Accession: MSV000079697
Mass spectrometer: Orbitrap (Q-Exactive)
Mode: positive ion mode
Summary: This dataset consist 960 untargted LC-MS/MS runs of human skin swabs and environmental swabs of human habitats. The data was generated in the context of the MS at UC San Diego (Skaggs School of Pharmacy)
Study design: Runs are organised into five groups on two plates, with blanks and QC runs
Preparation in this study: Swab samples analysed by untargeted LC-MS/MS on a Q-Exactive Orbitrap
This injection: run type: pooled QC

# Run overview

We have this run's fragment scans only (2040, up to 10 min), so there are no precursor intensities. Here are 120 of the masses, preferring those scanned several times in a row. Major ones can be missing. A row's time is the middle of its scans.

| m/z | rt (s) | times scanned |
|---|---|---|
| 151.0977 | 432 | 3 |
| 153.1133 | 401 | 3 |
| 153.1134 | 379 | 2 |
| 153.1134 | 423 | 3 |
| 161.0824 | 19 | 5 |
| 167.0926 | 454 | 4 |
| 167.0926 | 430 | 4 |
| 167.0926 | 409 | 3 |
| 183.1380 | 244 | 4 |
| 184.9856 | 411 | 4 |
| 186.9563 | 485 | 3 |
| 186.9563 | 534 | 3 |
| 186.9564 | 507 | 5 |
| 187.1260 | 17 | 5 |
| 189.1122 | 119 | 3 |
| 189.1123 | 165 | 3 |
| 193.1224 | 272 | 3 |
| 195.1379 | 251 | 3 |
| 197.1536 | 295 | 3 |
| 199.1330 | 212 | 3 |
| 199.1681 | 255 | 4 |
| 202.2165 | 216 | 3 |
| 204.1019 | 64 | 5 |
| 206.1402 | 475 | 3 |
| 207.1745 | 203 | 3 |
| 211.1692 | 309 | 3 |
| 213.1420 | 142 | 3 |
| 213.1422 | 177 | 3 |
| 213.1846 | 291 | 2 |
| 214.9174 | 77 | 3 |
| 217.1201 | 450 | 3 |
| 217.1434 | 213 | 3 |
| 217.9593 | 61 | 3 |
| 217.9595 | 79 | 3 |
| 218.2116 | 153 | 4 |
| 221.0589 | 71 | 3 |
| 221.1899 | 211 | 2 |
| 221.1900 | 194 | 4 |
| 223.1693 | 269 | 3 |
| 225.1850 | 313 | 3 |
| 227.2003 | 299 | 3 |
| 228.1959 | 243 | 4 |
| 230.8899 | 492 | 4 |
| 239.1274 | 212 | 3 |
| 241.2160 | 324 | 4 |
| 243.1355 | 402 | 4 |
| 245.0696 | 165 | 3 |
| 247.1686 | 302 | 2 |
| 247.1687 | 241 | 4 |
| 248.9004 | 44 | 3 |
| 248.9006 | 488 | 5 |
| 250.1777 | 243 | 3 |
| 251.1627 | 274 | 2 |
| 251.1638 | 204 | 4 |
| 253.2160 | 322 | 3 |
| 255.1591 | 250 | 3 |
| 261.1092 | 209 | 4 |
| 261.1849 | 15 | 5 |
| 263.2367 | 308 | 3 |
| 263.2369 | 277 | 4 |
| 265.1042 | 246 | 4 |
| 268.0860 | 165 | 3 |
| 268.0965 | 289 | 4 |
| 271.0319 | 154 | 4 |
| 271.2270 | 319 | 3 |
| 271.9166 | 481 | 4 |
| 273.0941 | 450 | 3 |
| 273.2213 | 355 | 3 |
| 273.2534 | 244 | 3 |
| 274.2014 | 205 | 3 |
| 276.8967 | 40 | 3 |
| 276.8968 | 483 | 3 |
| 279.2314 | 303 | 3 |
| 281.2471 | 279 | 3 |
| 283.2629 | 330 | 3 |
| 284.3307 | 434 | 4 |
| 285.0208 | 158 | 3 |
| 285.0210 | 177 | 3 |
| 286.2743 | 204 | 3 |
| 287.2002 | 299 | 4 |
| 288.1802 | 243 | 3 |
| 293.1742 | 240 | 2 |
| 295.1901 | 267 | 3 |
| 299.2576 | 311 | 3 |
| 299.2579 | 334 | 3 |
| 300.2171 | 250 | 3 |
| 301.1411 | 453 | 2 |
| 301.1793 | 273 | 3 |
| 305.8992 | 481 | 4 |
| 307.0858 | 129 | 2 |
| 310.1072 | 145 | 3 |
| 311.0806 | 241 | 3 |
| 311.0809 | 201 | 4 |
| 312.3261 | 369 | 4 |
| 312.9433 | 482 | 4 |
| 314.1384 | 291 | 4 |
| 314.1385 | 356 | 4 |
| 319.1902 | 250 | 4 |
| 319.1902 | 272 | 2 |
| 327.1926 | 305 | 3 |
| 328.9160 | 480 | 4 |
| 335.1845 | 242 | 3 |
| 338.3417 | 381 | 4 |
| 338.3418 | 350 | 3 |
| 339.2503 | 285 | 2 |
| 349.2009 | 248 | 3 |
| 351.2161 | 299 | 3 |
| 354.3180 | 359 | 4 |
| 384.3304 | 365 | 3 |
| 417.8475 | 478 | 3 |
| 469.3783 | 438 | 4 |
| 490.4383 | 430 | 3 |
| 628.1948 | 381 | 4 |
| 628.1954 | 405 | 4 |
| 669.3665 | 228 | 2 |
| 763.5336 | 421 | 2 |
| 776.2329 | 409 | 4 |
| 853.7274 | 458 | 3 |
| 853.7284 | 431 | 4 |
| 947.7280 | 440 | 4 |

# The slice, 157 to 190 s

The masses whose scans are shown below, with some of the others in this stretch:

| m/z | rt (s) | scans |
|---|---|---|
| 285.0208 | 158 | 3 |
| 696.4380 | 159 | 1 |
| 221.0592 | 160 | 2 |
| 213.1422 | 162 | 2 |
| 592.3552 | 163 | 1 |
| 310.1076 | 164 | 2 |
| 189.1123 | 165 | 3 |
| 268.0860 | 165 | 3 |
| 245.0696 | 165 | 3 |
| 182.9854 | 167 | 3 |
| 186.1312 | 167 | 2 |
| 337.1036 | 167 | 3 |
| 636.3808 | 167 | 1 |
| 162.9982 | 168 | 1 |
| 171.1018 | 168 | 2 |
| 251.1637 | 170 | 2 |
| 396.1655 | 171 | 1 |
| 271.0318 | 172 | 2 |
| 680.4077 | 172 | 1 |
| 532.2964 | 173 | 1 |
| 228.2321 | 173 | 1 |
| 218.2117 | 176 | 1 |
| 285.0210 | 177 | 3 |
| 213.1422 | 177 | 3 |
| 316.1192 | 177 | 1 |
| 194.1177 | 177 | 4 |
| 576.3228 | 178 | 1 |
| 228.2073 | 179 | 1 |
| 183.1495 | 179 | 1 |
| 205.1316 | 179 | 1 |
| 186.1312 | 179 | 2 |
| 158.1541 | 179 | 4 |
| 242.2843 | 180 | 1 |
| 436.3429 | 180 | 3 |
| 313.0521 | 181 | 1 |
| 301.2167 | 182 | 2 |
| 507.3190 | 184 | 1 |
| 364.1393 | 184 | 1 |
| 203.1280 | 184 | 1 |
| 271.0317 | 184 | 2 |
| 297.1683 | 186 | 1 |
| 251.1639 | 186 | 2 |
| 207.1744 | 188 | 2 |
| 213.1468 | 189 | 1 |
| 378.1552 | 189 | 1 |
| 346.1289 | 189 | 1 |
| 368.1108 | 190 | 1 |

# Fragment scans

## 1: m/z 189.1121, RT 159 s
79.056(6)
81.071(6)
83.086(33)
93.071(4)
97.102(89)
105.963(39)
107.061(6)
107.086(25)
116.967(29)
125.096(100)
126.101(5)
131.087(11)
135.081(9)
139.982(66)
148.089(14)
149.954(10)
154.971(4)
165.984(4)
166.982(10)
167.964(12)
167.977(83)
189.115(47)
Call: Tentatively Azelaic acid, O=C(O)CCCCCCCC(=O)O (C9H16O4, [M+H]+).

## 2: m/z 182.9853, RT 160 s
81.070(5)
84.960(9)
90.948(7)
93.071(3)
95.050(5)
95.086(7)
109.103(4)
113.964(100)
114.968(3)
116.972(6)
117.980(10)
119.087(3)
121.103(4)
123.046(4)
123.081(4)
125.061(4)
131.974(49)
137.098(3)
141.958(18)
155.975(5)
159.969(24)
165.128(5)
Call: Reads as inorganic or metal-containing ion. Confidence 0.80.

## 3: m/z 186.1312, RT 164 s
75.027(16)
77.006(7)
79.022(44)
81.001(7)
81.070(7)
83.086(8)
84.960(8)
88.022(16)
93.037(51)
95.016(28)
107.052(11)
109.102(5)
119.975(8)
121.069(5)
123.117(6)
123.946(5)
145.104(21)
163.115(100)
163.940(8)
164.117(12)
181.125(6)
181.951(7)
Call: Small ions: 123.117 C9H15+, 83.086 C6H11+, 81.070 C6H9+.

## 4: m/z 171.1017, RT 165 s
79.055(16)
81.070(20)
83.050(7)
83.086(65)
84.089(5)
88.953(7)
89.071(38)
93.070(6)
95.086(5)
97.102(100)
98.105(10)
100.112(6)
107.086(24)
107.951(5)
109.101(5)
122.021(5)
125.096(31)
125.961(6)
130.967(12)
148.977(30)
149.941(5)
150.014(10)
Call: Appears at about the same time as scan 1, and the two masses fit one molecule, C9H16O4, as [M+H]+ there and [M+H-H2O]+ here. The ion is then C9H15O3+.
Peak formulas, by exact mass: 79.055: C6H7+ loss of C3H8O3 | 81.070: C6H9+ loss of C3H6O3 | 83.050: C5H7O+ loss of C4H8O2 | 83.086: C6H11+ loss of C3H4O3 | 93.070: C7H9+ loss of C2H6O3 | 95.086: C7H11+ loss of C2H4O3 | 97.102: C7H13+ loss of C2H2O3 | 107.086: C8H11+ loss of CH2O2 + H2O | 109.101: C8H13+ loss of CH2O3 | 125.096: C8H13O+ loss of CH2O2

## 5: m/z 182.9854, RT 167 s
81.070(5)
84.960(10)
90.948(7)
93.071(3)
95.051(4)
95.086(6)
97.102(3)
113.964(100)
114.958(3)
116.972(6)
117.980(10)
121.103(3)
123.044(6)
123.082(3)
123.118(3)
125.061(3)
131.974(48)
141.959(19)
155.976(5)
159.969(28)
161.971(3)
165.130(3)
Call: Reads as inorganic or metal-containing ion. Confidence 0.80.

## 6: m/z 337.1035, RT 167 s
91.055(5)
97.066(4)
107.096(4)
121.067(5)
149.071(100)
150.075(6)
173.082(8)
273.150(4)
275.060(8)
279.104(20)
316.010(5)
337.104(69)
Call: Tentative composition C18H18NaO5+. Another ion of the same compound would help confirm this.

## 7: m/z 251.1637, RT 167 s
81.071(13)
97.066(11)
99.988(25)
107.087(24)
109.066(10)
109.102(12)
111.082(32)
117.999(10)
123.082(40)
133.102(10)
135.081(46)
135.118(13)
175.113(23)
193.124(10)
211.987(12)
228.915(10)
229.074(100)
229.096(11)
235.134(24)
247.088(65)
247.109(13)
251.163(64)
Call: Small ions: 135.081 C9H11O+, 109.102 C8H13+.

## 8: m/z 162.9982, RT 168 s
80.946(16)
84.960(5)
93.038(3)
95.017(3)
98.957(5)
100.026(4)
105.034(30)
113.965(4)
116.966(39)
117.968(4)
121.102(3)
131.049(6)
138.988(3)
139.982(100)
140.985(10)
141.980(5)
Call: Reads as inorganic or metal-containing ion. Confidence 0.80.

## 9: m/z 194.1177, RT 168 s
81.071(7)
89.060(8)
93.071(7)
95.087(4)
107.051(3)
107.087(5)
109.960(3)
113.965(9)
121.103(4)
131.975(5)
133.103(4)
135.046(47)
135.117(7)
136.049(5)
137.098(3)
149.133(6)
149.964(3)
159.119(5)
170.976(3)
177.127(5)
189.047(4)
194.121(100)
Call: Small ions: 135.117 C10H15+, 89.060 C4H9O2+. Possible markers: 89.060 (polyethylene glycol unit).

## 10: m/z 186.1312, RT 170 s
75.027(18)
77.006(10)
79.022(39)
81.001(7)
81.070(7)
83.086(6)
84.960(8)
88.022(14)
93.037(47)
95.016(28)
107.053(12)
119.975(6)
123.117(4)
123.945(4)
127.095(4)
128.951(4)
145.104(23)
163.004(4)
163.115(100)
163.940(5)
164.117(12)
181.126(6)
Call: Small ions: 83.086 C6H11+, 81.070 C6H9+.

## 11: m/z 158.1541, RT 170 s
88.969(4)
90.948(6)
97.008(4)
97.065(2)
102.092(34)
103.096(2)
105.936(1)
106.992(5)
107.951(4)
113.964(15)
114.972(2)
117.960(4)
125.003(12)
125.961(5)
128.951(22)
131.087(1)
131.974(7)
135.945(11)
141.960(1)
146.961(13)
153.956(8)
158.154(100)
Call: Tentative composition C9H20NO+.

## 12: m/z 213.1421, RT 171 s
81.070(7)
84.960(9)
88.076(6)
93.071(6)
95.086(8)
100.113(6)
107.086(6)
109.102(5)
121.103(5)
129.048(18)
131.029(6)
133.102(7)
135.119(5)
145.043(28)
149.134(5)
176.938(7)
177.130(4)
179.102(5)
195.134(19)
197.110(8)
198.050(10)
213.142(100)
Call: Small ions: 107.086 C8H11+, 100.113 C6H14N+, 95.086 C7H11+, 93.071 C7H9+, 81.070 C6H9+.

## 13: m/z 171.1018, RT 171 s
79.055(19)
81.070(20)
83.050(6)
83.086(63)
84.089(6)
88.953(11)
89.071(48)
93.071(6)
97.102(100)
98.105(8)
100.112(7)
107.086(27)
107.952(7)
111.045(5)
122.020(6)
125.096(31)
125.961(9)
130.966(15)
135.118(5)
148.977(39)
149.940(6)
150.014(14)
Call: This mass peaks at the same time as that of scan 1, and together they fit one molecule, C9H16O4, as [M+H]+ there and [M+H-H2O]+ here. That would make the ion C9H15O3+.
Peak formulas, by exact mass: 79.055: C6H7+ loss of C3H8O3 | 81.070: C6H9+ loss of C3H6O3 | 83.050: C5H7O+ loss of C4H8O2 | 83.086: C6H11+ loss of C3H4O3 | 97.102: C7H13+ loss of C2H2O3 | 107.086: C8H11+ loss of CH2O2 + H2O | 125.096: C8H13O+ loss of CH2O2

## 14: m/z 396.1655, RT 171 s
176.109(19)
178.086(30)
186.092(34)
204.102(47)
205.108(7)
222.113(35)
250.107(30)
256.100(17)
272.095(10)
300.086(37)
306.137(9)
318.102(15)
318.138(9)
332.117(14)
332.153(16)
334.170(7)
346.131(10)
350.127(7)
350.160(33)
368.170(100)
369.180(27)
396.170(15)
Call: Likely formula C19H25NO8 ([M+H]+, ion C19H26NO8+). Confidence 0.88.
Peak formulas, by exact mass: 178.086: C10H12NO2+ | 186.092: C12H12NO+ | 204.102: C12H14NO2+ | 222.113: C12H16NO3+ | 250.107: C13H16NO4+ | 300.086: C16H14NO5+ | 350.160: C18H24NO6+ loss of CH2O2 | 368.170: C18H26NO7+ loss of CO | 396.170: C19H26NO8+ precursor

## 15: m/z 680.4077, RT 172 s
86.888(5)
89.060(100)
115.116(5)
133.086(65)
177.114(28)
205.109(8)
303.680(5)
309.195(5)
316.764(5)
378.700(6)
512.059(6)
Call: Tentative composition C29H62NO16+. Confidence 0.84. Likely class: Carboxylic acids and derivatives.
Peak formulas, by exact mass: 89.060: C4H9O2+ | 133.086: C6H13O3+ | 177.114: C11H15NO+•

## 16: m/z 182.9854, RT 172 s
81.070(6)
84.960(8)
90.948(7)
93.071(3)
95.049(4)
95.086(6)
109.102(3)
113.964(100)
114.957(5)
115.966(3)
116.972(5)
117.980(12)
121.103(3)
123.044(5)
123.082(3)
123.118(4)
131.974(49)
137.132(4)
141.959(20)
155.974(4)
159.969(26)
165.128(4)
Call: Reads as inorganic or metal-containing ion. Confidence 0.80.

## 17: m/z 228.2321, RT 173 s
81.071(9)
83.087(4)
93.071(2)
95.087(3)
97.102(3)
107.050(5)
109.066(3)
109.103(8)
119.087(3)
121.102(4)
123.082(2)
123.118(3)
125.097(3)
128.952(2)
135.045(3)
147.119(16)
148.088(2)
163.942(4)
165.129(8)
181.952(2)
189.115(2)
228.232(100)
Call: Tentative composition C14H30NO+. A better scan would help confirm this.

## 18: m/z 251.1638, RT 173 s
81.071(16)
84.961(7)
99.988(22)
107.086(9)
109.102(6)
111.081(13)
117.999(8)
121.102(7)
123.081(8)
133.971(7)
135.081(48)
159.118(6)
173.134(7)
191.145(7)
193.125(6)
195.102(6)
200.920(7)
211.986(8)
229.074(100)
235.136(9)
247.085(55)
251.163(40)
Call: Likely formula C15H22O3 ([M+H]+, ion C15H23O3+). Some main peaks are unassigned, so the spectrum may be mixed.

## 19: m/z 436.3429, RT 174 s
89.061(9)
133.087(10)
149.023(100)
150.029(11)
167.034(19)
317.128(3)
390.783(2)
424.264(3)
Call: Ion formula C26H46NO4+; adduct and structure open. Confidence 0.92. Likely class: Benzene and substituted derivatives. A better scan would help confirm this.
Peak formulas, by exact mass: 149.023: C8H5O3+ | 167.034: C8H7O4+
Structure candidates for C26H42O4 [M+NH4]+, most likely first: Dinonyl phthalate, CCCCCCCCCOC(=O)c1ccccc1C(=O)OCCCCCCCCC, p=0.23 | 2-octadecoxycarbonylbenzoic acid, CCCCCCCCCCCCCCCCCCOC(=O)c1ccccc1C(=O)O, p=0.06 | 2-(16-methylheptadecan-7-yloxycarbonyl)benzoic acid, CCCCCCC(CCCCCCCCC(C)C)OC(=O)c1ccccc1C(=O)O, p=0.05 | Octyl decyl phthalate, CCCCCCCCCCOC(=O)c1ccccc1C(=O)OCCCCCCCC, p=0.04 | 2-(11-methylheptadecoxycarbonyl)benzoic acid, CCCCCCC(C)CCCCCCCCCCOC(=O)c1ccccc1C(=O)O, p=0.03 | none of these, p=0.59

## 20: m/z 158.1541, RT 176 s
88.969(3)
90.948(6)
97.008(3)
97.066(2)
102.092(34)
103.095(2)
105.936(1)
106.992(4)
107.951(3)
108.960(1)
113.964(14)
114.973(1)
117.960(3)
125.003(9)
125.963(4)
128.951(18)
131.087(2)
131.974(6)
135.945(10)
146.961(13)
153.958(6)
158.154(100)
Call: Tentative composition C9H20NO+.

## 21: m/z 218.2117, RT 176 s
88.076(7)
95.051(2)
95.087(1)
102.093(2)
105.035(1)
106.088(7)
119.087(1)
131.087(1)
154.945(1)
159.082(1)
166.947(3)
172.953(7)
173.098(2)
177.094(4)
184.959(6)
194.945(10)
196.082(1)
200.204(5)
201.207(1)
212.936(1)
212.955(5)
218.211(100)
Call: Tentative composition C12H28NO2+.

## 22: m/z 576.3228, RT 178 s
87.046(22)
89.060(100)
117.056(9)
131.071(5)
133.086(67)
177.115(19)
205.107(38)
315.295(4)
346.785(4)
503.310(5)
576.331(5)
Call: Small ions: 117.056 C5H9O3+, 89.060 C4H9O2+. Possible markers: 89.060 (polyethylene glycol unit).

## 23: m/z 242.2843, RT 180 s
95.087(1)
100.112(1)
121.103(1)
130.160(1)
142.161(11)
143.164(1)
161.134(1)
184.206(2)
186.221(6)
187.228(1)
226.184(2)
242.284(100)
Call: Tentative composition C16H36N+. This spectrum alone may not be enough to confirm it.

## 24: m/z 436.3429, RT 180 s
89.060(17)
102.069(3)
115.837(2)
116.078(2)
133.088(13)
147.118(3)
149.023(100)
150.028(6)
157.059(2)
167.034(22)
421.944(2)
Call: Likely formula C26H42O4 ([M+NH4]+, ion C26H46NO4+). Confidence 0.81. Likely class: Benzene and substituted derivatives.
Peak formulas, by exact mass: 149.023: C8H5O3+ | 167.034: C8H7O4+
Structure candidates for C26H42O4 [M+NH4]+, most likely first: Dinonyl phthalate, CCCCCCCCCOC(=O)c1ccccc1C(=O)OCCCCCCCCC, p=0.10 | dinonan-2-yl benzene-1,3-dicarboxylate, CCCCCCCC(C)OC(=O)c1cccc(C(=O)OC(C)CCCCCCC)c1, p=0.03 | Di(2,6-dimethyl-4-heptyl) phthalate, CC(C)CC(CC(C)C)OC(=O)c1ccccc1C(=O)OC(CC(C)C)CC(C)C, p=0.03 | none of these, p=0.84

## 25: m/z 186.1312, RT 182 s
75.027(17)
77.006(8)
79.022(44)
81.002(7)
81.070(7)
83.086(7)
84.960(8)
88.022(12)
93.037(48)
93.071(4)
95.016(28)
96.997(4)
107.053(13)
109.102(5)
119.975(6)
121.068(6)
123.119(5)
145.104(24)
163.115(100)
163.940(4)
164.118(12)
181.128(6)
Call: Small ions: 109.102 C8H13+, 83.086 C6H11+, 81.070 C6H9+.

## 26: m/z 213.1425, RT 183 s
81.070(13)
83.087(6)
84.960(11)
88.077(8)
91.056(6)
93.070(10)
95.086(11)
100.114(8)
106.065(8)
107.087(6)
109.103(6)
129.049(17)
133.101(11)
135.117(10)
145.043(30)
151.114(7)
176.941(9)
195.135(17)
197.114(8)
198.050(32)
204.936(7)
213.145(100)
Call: Small ions: 135.117 C10H15+, 95.086 C7H11+, 93.070 C7H9+, 81.070 C6H9+.

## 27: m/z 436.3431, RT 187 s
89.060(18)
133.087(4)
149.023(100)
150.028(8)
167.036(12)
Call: Likely formula C26H42O4 ([M+NH4]+, ion C26H46NO4+). Confidence 0.83. Likely class: Benzene and substituted derivatives.
Peak formulas, by exact mass: 149.023: C8H5O3+
Structure candidates for C26H42O4 [M+NH4]+, most likely first: Dinonyl phthalate, CCCCCCCCCOC(=O)c1ccccc1C(=O)OCCCCCCCCC, p=0.10 | dinonan-2-yl benzene-1,3-dicarboxylate, CCCCCCCC(C)OC(=O)c1cccc(C(=O)OC(C)CCCCCCC)c1, p=0.03 | Di(2,6-dimethyl-4-heptyl) phthalate, CC(C)CC(CC(C)C)OC(=O)c1ccccc1C(=O)OC(CC(C)C)CC(C)C, p=0.03 | none of these, p=0.84

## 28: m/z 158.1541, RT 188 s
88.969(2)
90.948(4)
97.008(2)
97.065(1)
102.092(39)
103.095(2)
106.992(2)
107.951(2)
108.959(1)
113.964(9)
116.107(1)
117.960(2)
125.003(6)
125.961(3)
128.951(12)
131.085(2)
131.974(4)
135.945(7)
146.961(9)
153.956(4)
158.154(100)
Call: Likely formula C9H19NO ([M+H]+, ion C9H20NO+).

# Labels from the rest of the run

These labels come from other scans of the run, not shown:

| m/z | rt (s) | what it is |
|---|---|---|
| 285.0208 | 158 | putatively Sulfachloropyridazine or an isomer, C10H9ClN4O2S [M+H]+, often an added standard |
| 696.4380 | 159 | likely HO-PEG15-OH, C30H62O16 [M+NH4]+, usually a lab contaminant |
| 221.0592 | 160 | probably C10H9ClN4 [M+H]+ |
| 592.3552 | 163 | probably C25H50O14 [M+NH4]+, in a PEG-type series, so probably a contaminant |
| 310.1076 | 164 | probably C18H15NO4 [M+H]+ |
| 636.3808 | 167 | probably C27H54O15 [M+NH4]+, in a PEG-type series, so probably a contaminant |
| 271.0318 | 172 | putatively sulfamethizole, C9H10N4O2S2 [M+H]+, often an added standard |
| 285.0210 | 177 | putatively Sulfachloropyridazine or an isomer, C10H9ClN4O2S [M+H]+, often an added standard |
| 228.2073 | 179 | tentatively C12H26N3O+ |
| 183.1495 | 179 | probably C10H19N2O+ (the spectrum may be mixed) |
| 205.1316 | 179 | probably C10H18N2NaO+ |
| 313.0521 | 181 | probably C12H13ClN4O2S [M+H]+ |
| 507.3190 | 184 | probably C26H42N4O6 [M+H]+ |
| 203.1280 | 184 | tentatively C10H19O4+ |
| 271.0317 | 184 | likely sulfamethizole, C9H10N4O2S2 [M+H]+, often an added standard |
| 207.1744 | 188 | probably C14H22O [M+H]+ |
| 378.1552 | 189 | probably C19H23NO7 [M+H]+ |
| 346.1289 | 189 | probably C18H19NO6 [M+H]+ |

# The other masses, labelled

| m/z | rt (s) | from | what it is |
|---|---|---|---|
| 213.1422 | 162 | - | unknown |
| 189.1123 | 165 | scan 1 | tentatively Azelaic acid, C9H16O4 [M+H]+ |
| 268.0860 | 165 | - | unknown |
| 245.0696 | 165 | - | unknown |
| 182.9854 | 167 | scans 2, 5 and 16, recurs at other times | probably an inorganic or metal-containing ion (perhaps background, or a peak's tail) |
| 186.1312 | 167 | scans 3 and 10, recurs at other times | unknown (perhaps background, or a peak's tail) |
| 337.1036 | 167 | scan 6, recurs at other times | tentatively C18H18NaO5+ (perhaps background, or a peak's tail) |
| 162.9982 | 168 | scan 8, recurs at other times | probably an inorganic or metal-containing ion (perhaps background, or a peak's tail) |
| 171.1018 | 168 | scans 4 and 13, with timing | probably [M+H-H2O]+ of the molecule that gives 189.1123 (tentatively Azelaic acid) |
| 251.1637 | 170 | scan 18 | probably C15H22O3 [M+H]+ (the spectrum may be mixed) |
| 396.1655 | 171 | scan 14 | probably C19H25NO8 [M+H]+ |
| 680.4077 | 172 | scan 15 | tentatively C29H62NO16+, in a PEG-type series, so probably a contaminant |
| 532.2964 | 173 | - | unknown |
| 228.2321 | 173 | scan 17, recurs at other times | tentatively C14H30NO+ (perhaps background, or a peak's tail) |
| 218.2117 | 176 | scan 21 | tentatively C12H28NO2+ |
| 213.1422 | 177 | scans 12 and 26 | unknown |
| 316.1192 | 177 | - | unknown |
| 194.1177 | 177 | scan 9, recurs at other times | unknown (perhaps background, or a peak's tail) |
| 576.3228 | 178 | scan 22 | unknown |
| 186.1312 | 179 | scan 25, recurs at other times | unknown (perhaps background, or a peak's tail) |
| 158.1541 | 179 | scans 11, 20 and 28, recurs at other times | probably C9H19NO [M+H]+ (perhaps background, or a peak's tail) |
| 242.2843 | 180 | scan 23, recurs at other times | tentatively C16H36N+ (perhaps background, or a peak's tail) |
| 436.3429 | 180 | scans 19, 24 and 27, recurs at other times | probably C26H42O4 [M+NH4]+ (perhaps background, or a peak's tail) |
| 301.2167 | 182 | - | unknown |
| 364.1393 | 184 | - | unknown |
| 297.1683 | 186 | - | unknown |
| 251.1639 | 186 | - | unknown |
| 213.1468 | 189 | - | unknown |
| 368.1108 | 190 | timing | probably [M+Na]+ of the molecule that gives 346.1289 (C18H19NO6) |

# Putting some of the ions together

- At 165 s, 2 masses probably come from one molecule, tentatively Azelaic acid (C9H16O4): 189.1123 [M+H]+ and 171.1018 [M+H-H2O]+.
- At 189 s, 2 masses probably come from one molecule, C18H19NO6: 346.1289 [M+H]+ and 368.1108 [M+Na]+.